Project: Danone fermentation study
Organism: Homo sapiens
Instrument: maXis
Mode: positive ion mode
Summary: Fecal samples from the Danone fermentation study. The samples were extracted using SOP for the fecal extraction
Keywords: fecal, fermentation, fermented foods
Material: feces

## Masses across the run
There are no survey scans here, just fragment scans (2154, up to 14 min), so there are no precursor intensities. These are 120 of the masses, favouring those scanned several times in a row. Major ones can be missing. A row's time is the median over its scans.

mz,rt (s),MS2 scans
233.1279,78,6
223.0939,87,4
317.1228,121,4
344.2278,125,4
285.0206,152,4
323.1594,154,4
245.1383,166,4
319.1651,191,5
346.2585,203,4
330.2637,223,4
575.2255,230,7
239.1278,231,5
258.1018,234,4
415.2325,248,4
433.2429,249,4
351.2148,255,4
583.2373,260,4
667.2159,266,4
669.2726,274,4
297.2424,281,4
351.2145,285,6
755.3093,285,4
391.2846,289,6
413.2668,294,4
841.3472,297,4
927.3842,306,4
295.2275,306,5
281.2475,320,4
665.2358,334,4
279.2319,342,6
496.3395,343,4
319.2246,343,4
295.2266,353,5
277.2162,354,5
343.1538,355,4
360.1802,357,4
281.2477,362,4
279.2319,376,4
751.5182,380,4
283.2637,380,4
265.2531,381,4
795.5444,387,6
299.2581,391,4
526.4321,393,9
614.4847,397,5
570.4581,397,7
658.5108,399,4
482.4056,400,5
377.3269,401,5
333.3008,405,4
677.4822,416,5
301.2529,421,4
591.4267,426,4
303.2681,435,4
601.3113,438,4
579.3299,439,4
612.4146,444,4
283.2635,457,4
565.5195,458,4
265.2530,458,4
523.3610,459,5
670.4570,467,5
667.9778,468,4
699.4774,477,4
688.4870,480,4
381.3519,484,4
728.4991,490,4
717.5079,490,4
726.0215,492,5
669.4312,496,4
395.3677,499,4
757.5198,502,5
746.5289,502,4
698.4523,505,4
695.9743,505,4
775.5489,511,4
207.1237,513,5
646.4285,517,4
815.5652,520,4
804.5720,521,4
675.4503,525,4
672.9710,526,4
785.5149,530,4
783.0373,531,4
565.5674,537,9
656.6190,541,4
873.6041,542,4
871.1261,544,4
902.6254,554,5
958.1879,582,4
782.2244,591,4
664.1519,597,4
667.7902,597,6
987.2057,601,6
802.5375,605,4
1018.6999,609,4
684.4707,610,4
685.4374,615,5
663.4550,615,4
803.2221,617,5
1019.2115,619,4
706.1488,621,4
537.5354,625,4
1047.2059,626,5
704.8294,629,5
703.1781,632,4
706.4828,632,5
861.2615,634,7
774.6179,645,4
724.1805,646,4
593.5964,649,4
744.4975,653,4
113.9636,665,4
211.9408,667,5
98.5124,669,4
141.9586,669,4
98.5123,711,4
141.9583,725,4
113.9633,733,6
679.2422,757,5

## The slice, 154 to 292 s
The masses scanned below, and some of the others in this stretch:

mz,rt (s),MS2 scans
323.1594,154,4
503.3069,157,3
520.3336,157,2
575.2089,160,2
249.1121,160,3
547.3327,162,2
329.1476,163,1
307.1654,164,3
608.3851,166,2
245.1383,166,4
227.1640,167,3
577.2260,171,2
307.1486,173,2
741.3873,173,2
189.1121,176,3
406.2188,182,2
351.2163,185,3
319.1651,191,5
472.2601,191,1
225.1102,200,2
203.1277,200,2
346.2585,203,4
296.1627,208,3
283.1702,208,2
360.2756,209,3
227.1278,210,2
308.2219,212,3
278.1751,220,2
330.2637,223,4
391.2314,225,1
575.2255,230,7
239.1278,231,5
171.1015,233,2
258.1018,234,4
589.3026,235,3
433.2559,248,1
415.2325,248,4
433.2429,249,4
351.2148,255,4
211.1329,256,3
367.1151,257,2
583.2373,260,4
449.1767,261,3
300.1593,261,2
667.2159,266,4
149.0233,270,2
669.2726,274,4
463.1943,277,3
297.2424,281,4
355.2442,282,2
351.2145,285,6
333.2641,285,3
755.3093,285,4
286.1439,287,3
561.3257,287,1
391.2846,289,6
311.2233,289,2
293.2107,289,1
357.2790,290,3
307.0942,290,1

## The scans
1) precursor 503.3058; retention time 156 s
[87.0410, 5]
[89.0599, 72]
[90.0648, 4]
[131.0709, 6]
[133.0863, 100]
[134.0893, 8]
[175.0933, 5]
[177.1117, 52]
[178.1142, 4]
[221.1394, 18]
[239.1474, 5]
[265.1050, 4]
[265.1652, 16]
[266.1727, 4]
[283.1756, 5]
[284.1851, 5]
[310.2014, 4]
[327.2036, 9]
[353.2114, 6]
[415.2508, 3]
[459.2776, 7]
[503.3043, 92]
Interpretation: C22H46O12, [M+H]+: undecaethylene glycol or an isomer (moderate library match). OCCOCCOCCOCCOCCOCCOCCOCCOCCOCCOCCO.
Peak formulas, by exact mass:
89.0599 C4H9O2+
131.0709 C6H11O3+
133.0863 C6H13O3+
177.1117 C8H17O4+
221.1394 C10H21O5+
239.1474 C10H23O6+
265.1652 C12H25O6+
283.1756 C12H27O7+
327.2036 C14H31O8+ (C8H16O4 lost)
503.3043 C22H47O12+ (precursor)

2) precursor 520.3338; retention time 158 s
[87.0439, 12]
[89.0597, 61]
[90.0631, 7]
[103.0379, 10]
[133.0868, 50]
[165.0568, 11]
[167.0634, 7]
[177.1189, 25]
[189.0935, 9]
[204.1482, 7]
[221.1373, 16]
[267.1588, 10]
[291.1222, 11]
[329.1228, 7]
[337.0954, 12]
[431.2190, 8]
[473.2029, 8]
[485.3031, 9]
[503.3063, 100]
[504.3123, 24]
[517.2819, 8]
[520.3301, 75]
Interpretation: Elutes with scan 1, and the two masses fit one molecule, C22H46O12, as [M+H]+ there and [M+NH4]+ here. C22H46O12, seen as [M+NH4]+; assigned to undecaethylene glycol, OCCOCCOCCOCCOCCOCCOCCOCCOCCOCCOCCO. (p = 0.92).
Peak formulas, by exact mass:
87.0439 C4H7O2+
89.0597 C4H9O2+ (piece *CCOCCO)
103.0379 C4H7O3+
133.0868 C6H13O3+ (piece *CCOCCOCCO)
165.0568 C12H7N+•
221.1373 C10H21O5+ (piece *CCOCCOCCOCCOCCO)
267.1588 C15H23O4+
503.3063 C22H47O12+ (NH3 lost)
520.3301 C22H50NO12+ (precursor)
Possible structures for C22H46O12 [M+NH4]+ (probability):
undecaethylene glycol, OCCOCCOCCOCCOCCOCCOCCOCCOCCOCCOCCO, p=0.92
other, p=0.08

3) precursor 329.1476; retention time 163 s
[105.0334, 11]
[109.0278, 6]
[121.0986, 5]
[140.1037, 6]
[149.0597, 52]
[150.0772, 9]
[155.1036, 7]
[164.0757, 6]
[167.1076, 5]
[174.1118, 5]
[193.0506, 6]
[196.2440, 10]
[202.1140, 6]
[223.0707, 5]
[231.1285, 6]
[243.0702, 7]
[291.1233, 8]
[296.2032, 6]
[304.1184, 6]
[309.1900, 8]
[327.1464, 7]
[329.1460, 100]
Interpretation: Best ion formula, uncertain: C16H22N2NaO4+. This ion alone may not settle the call. (p = 0.68).
Peak formulas, by exact mass:
105.0334 C7H5O+
109.0278 C6H5O2+
140.1037 C6H15NNaO+ (C10H7NO3 lost)
149.0597 C9H9O2+ (C7H13N2NaO2 lost)
150.0772 C5H12NO4+ (C11H10NNa lost)
155.1036 C7H16NaO2+ (C9H6N2O2 lost)
167.1076 C10H15O2+ (C6H7N2NaO2 lost)
174.1118 C8H16NO3+ (C8H6NNaO lost)
193.0506 C10H9O4+ (C6H13N2Na lost)
223.0707 C10H11N2O4+ (C6H11Na lost)
329.1460 C16H22N2NaO4+ (precursor)

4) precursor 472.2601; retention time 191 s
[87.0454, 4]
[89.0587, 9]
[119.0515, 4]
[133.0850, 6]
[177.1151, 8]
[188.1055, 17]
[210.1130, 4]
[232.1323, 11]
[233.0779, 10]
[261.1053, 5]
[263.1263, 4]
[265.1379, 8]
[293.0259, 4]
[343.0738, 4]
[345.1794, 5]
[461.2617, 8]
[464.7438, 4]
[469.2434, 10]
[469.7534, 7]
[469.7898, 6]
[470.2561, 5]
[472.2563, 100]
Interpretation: Small ions: 89.0587 C4H9O2+.

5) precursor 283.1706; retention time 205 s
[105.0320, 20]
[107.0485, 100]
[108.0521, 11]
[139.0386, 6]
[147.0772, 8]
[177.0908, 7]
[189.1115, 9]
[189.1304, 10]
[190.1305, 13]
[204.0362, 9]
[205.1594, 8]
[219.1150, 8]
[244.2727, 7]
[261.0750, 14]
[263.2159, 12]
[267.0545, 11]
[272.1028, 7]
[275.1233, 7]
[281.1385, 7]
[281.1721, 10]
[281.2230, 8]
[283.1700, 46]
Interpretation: Ion formula C19H23O2+; adduct and structure open. A better scan would help confirm this. (p = 0.91).
Peak formulas, by exact mass:
107.0485 C7H7O+ (C12H16O lost)
177.0908 C11H13O2+ (C8H10 lost)
283.1700 C19H23O2+ (precursor)

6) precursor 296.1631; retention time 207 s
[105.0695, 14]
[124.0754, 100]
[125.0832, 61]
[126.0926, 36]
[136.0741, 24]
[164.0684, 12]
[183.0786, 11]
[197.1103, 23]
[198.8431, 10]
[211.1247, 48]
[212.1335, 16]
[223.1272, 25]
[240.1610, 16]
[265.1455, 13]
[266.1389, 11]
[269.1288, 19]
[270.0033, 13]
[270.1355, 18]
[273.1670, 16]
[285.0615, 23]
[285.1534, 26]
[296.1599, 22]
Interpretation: Best ion formula, uncertain: C19H22NO2+. A better scan would help confirm this. Much of the strong signal is not assigned to this ion.

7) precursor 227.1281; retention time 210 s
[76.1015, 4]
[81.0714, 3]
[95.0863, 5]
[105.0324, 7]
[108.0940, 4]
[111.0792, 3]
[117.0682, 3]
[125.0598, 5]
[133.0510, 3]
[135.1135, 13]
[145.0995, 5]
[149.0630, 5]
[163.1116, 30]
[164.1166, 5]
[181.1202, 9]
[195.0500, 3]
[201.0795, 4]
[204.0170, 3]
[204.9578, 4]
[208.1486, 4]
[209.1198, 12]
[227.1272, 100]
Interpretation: Ion formula C12H19O4+; adduct and structure open. A better scan would help confirm this.

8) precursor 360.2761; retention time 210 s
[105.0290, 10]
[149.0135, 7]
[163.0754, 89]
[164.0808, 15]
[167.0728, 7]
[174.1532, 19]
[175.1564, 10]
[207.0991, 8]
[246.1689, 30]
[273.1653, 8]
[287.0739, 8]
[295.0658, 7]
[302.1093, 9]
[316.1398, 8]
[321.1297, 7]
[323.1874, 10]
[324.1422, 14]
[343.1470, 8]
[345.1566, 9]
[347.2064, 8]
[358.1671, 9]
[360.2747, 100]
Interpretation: Best ion formula, uncertain: C19H38NO5+. A better scan would help confirm this. (p = 0.83).
Peak formulas, by exact mass:
163.0754 C10H11O2+
246.1689 C12H24NO4+ (C7H14O lost)
360.2747 C19H38NO5+ (precursor)
Possible structures for C19H37NO5 [M+H]+ (probability):
CC1CCCCC1OCCCCCCN1CC(O)C(O)C(O)C1CO, p=0.07
CC1CCC(OCCCCCCN2CC(O)C(O)C(O)C2CO)CC1, p=0.05
CC1CCCC(OCCCCCCN2CC(O)C(O)C(O)C2CO)C1, p=0.05
other, p=0.83

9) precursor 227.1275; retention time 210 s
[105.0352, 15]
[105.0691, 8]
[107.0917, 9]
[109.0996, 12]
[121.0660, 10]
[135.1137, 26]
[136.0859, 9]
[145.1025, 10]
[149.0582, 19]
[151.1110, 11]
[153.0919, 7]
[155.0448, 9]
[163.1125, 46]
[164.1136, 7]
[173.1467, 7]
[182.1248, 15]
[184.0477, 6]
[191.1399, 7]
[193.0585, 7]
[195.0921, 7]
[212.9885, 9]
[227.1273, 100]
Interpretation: Ion formula C12H19O4+; adduct and structure open. A better scan would help confirm this.

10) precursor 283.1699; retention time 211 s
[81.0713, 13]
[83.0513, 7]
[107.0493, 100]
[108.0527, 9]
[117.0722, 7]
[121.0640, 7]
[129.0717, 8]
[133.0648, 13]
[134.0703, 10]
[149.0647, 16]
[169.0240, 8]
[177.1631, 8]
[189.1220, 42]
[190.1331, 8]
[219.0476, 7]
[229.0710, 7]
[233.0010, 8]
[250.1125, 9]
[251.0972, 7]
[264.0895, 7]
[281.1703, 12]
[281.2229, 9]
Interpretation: Unassigned.

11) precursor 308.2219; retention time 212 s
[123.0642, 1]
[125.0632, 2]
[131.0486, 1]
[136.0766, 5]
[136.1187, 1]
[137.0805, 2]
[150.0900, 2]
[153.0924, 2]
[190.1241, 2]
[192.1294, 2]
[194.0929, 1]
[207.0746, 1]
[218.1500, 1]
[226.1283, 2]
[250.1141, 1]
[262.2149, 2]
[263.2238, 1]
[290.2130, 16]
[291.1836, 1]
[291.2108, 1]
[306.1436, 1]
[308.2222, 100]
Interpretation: Likely formula C18H29NO3 ([M+H]+, ion C18H30NO3+). (p = 0.85).
Peak formulas, by exact mass:
131.0486 C9H7O+
136.0766 C8H10NO+ (C10H20O2 lost)
262.2149 C17H28NO+ (CH2O2 lost)
290.2130 C18H28NO2+ (H2O lost)
308.2222 C18H30NO3+ (precursor)
Possible structures for C18H29NO3 [M+H]+ (probability):
O=C(O)CC1(CN2CC3(CCCCC3)CC2=O)CCCCC1, p=0.29
1-hydroxy-12-(5-hydroxy-6-methylpyridin-2-yl)dodecan-6-one, Cc1nc(CCCCCCC(=O)CCCCCO)ccc1O, p=0.04
other, p=0.67

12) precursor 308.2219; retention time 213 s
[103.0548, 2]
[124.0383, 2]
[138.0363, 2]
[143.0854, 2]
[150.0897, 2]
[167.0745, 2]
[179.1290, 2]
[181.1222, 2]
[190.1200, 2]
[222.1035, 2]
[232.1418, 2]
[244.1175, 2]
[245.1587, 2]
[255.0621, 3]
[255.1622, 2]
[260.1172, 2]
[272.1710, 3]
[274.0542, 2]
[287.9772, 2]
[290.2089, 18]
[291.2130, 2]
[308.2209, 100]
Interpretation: Likely formula C18H29NO3 ([M+H]+, ion C18H30NO3+).

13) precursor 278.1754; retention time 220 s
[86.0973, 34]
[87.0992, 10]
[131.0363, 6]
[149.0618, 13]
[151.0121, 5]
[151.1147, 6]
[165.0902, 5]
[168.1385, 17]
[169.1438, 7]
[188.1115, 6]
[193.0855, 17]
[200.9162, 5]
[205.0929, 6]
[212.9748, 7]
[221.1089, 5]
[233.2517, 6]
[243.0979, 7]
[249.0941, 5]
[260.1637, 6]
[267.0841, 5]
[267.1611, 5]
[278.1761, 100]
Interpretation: Likely formula C16H23NO3 ([M+H]+, ion C16H24NO3+).

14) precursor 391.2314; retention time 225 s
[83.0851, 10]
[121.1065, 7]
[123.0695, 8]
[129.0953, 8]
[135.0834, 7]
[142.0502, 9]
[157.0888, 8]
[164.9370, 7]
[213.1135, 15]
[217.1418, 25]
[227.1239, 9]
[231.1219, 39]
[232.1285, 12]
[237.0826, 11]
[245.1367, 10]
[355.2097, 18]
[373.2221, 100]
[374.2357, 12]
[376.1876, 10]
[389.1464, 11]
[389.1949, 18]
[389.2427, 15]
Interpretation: Best ion formula, uncertain: C20H31N4O4+. A better scan would help confirm this. (p = 0.71).
Peak formulas, by exact mass:
83.0851 C6H11+
142.0502 C6H8NO3+
232.1285 C9H18N3O4+ (C11H13N lost)
373.2221 C20H29N4O3+ (H2O lost)

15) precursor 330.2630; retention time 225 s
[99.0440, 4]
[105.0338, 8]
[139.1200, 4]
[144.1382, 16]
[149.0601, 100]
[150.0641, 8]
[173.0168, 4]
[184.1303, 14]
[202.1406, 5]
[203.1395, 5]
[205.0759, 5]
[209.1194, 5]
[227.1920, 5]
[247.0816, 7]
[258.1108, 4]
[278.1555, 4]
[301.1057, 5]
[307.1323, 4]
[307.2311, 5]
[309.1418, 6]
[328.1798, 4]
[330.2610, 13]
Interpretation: Ion formula C18H36NO4+; adduct and structure open. (p = 0.97).
Peak formulas, by exact mass:
99.0440 C5H7O2+
105.0338 C7H5O+
144.1382 C8H18NO+ (C10H18O3 lost)
149.0601 C9H9O2+
330.2610 C18H36NO4+ (precursor)

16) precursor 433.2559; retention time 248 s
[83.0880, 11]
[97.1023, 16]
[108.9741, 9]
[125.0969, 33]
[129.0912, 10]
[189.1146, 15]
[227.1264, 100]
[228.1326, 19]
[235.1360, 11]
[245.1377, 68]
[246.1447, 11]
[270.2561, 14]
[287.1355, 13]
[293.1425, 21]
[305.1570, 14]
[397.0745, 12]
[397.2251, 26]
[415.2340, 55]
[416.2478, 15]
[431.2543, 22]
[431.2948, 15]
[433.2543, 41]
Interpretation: Small ions: 125.0969 C8H13O+, 97.1023 C7H13+.

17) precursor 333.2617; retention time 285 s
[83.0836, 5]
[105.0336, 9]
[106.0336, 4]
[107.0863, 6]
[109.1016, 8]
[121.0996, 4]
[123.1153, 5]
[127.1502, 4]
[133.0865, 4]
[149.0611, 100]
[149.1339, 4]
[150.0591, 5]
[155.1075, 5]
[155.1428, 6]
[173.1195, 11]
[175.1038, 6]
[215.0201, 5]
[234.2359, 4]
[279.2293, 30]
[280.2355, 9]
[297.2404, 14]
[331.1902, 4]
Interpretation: Best ion formula, uncertain: C18H37O5+. A better scan would help confirm this.

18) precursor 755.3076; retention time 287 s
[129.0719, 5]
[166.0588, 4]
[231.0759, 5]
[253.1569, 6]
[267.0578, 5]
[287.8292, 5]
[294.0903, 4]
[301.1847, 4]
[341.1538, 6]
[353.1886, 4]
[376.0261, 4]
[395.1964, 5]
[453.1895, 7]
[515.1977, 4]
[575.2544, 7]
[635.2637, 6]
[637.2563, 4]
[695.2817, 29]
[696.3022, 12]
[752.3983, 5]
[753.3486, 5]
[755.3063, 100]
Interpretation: Best ion formula, uncertain: C34H52NaO17+.

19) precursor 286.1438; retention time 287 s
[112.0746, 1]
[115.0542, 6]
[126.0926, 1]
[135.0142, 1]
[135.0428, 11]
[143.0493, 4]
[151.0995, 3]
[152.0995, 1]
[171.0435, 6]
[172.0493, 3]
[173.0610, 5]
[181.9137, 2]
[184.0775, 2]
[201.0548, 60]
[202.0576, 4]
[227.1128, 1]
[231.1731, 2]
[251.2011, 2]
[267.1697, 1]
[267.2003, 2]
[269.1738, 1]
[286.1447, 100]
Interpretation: Ion formula C17H20NO3+; adduct and structure open. A better scan would help confirm this. (p = 0.98).
Peak formulas, by exact mass:
115.0542 C9H7+ (C8H13NO3 lost)
143.0493 C10H7O+ (C7H13NO2 lost)
171.0435 C11H7O2+ (C6H13NO lost)
201.0548 C12H9O3+ (C5H11N lost)
286.1447 C17H20NO3+ (precursor)

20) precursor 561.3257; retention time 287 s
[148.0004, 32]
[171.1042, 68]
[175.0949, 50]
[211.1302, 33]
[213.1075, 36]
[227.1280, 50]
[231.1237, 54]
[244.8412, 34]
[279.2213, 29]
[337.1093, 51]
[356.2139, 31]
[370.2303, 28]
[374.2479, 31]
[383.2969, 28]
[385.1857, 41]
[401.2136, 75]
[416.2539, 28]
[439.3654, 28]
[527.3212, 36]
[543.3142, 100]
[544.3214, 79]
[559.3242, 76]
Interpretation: Best ion formula, uncertain: C28H49O11+. A better scan would help confirm this.

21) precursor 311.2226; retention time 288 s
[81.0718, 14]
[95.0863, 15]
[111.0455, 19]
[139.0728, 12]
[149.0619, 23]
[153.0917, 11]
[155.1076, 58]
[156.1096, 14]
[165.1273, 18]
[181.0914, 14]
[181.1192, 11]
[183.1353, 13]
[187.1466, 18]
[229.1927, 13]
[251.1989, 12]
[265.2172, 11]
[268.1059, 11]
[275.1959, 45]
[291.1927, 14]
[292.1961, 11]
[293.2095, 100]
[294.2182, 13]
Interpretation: Best ion formula, uncertain: C18H31O4+.

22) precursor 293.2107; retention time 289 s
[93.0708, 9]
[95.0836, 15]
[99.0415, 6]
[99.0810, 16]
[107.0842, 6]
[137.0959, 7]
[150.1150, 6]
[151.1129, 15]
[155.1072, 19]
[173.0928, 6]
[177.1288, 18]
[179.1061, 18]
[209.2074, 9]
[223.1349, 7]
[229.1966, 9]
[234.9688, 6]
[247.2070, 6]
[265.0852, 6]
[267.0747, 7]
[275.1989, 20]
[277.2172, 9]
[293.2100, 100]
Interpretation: Ion formula C18H29O3+; adduct and structure open.

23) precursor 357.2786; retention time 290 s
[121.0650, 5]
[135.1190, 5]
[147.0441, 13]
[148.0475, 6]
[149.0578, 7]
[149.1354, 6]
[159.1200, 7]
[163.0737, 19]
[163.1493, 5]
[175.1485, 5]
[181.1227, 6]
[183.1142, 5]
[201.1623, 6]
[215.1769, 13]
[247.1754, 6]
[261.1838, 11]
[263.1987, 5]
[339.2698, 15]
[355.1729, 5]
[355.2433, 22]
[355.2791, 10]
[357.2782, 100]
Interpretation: Best ion formula, uncertain: C24H37O2+.

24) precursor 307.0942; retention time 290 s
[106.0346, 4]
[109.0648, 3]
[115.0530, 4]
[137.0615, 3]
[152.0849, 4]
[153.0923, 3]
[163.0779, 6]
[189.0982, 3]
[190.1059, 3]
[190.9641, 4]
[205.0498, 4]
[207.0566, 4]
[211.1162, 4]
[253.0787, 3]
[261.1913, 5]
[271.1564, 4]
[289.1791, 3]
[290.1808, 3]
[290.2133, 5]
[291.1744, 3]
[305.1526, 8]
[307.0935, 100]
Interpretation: Best ion formula, uncertain: C17H16NaO4+. A better scan would help confirm this.

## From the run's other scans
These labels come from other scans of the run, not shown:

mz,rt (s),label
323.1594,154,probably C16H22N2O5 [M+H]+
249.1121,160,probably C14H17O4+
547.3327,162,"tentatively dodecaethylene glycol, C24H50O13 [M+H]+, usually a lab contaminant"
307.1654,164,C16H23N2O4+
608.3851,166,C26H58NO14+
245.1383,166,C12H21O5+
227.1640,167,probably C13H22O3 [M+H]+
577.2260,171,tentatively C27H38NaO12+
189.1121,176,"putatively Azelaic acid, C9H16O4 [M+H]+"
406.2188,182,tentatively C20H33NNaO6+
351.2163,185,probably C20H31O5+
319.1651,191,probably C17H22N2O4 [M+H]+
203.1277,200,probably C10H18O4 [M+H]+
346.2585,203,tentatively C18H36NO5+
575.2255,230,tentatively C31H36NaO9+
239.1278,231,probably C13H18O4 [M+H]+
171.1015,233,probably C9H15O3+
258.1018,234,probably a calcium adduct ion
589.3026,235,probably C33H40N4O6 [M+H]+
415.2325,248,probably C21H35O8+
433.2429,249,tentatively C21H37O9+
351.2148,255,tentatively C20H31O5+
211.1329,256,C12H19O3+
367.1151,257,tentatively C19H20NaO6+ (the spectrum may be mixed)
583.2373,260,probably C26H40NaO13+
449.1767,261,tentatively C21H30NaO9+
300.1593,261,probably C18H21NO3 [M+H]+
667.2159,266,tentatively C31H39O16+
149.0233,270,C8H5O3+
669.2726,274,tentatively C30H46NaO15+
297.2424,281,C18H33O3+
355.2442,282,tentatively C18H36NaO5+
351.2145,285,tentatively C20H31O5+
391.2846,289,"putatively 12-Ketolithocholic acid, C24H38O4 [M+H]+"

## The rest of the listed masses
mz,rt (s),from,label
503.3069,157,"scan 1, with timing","probably [M+H]+ of the molecule that gives 520.3336 (undecaethylene glycol), usually a lab contaminant"
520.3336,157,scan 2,"undecaethylene glycol, C22H46O12 [M+NH4]+, usually a lab contaminant"
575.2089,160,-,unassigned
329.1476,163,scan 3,tentatively C16H22N2NaO4+
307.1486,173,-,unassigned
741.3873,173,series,"probably a PEG-type polymer or detergent, one of a series 44.026 Da apart in neutral mass"
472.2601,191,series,"probably a PEG-type polymer or detergent, one of a series 44.026 Da apart in neutral mass"
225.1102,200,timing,probably [M+Na]+ of the molecule that gives 203.1277 (C10H18O4)
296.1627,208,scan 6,tentatively C19H22NO2+ (the spectrum may be mixed)
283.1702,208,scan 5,probably C19H23O2+
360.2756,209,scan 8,tentatively C19H38NO5+
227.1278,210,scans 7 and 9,probably C12H19O4+
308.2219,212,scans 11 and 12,probably C18H29NO3 [M+H]+
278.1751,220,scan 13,probably C16H23NO3 [M+H]+
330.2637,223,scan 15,C18H36NO4+
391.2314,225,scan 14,tentatively C20H31N4O4+
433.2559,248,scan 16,unassigned
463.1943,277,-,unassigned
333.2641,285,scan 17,tentatively C18H37O5+
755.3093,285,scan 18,tentatively C34H52NaO17+
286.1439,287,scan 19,probably C17H20NO3+
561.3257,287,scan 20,tentatively C28H49O11+
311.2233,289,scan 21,tentatively C18H31O4+
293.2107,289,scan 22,probably C18H29O3+
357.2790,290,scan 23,tentatively C24H37O2+
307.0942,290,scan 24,tentatively C17H16NaO4+

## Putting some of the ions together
- At 157 s, 2 masses probably come from one molecule, undecaethylene glycol (C22H46O12), usually a lab contaminant: 520.3336 [M+NH4]+ and 503.3069 [M+H]+.
- At 200 s, 2 masses probably come from one molecule, C10H18O4: 203.1277 [M+H]+ and 225.1102 [M+Na]+.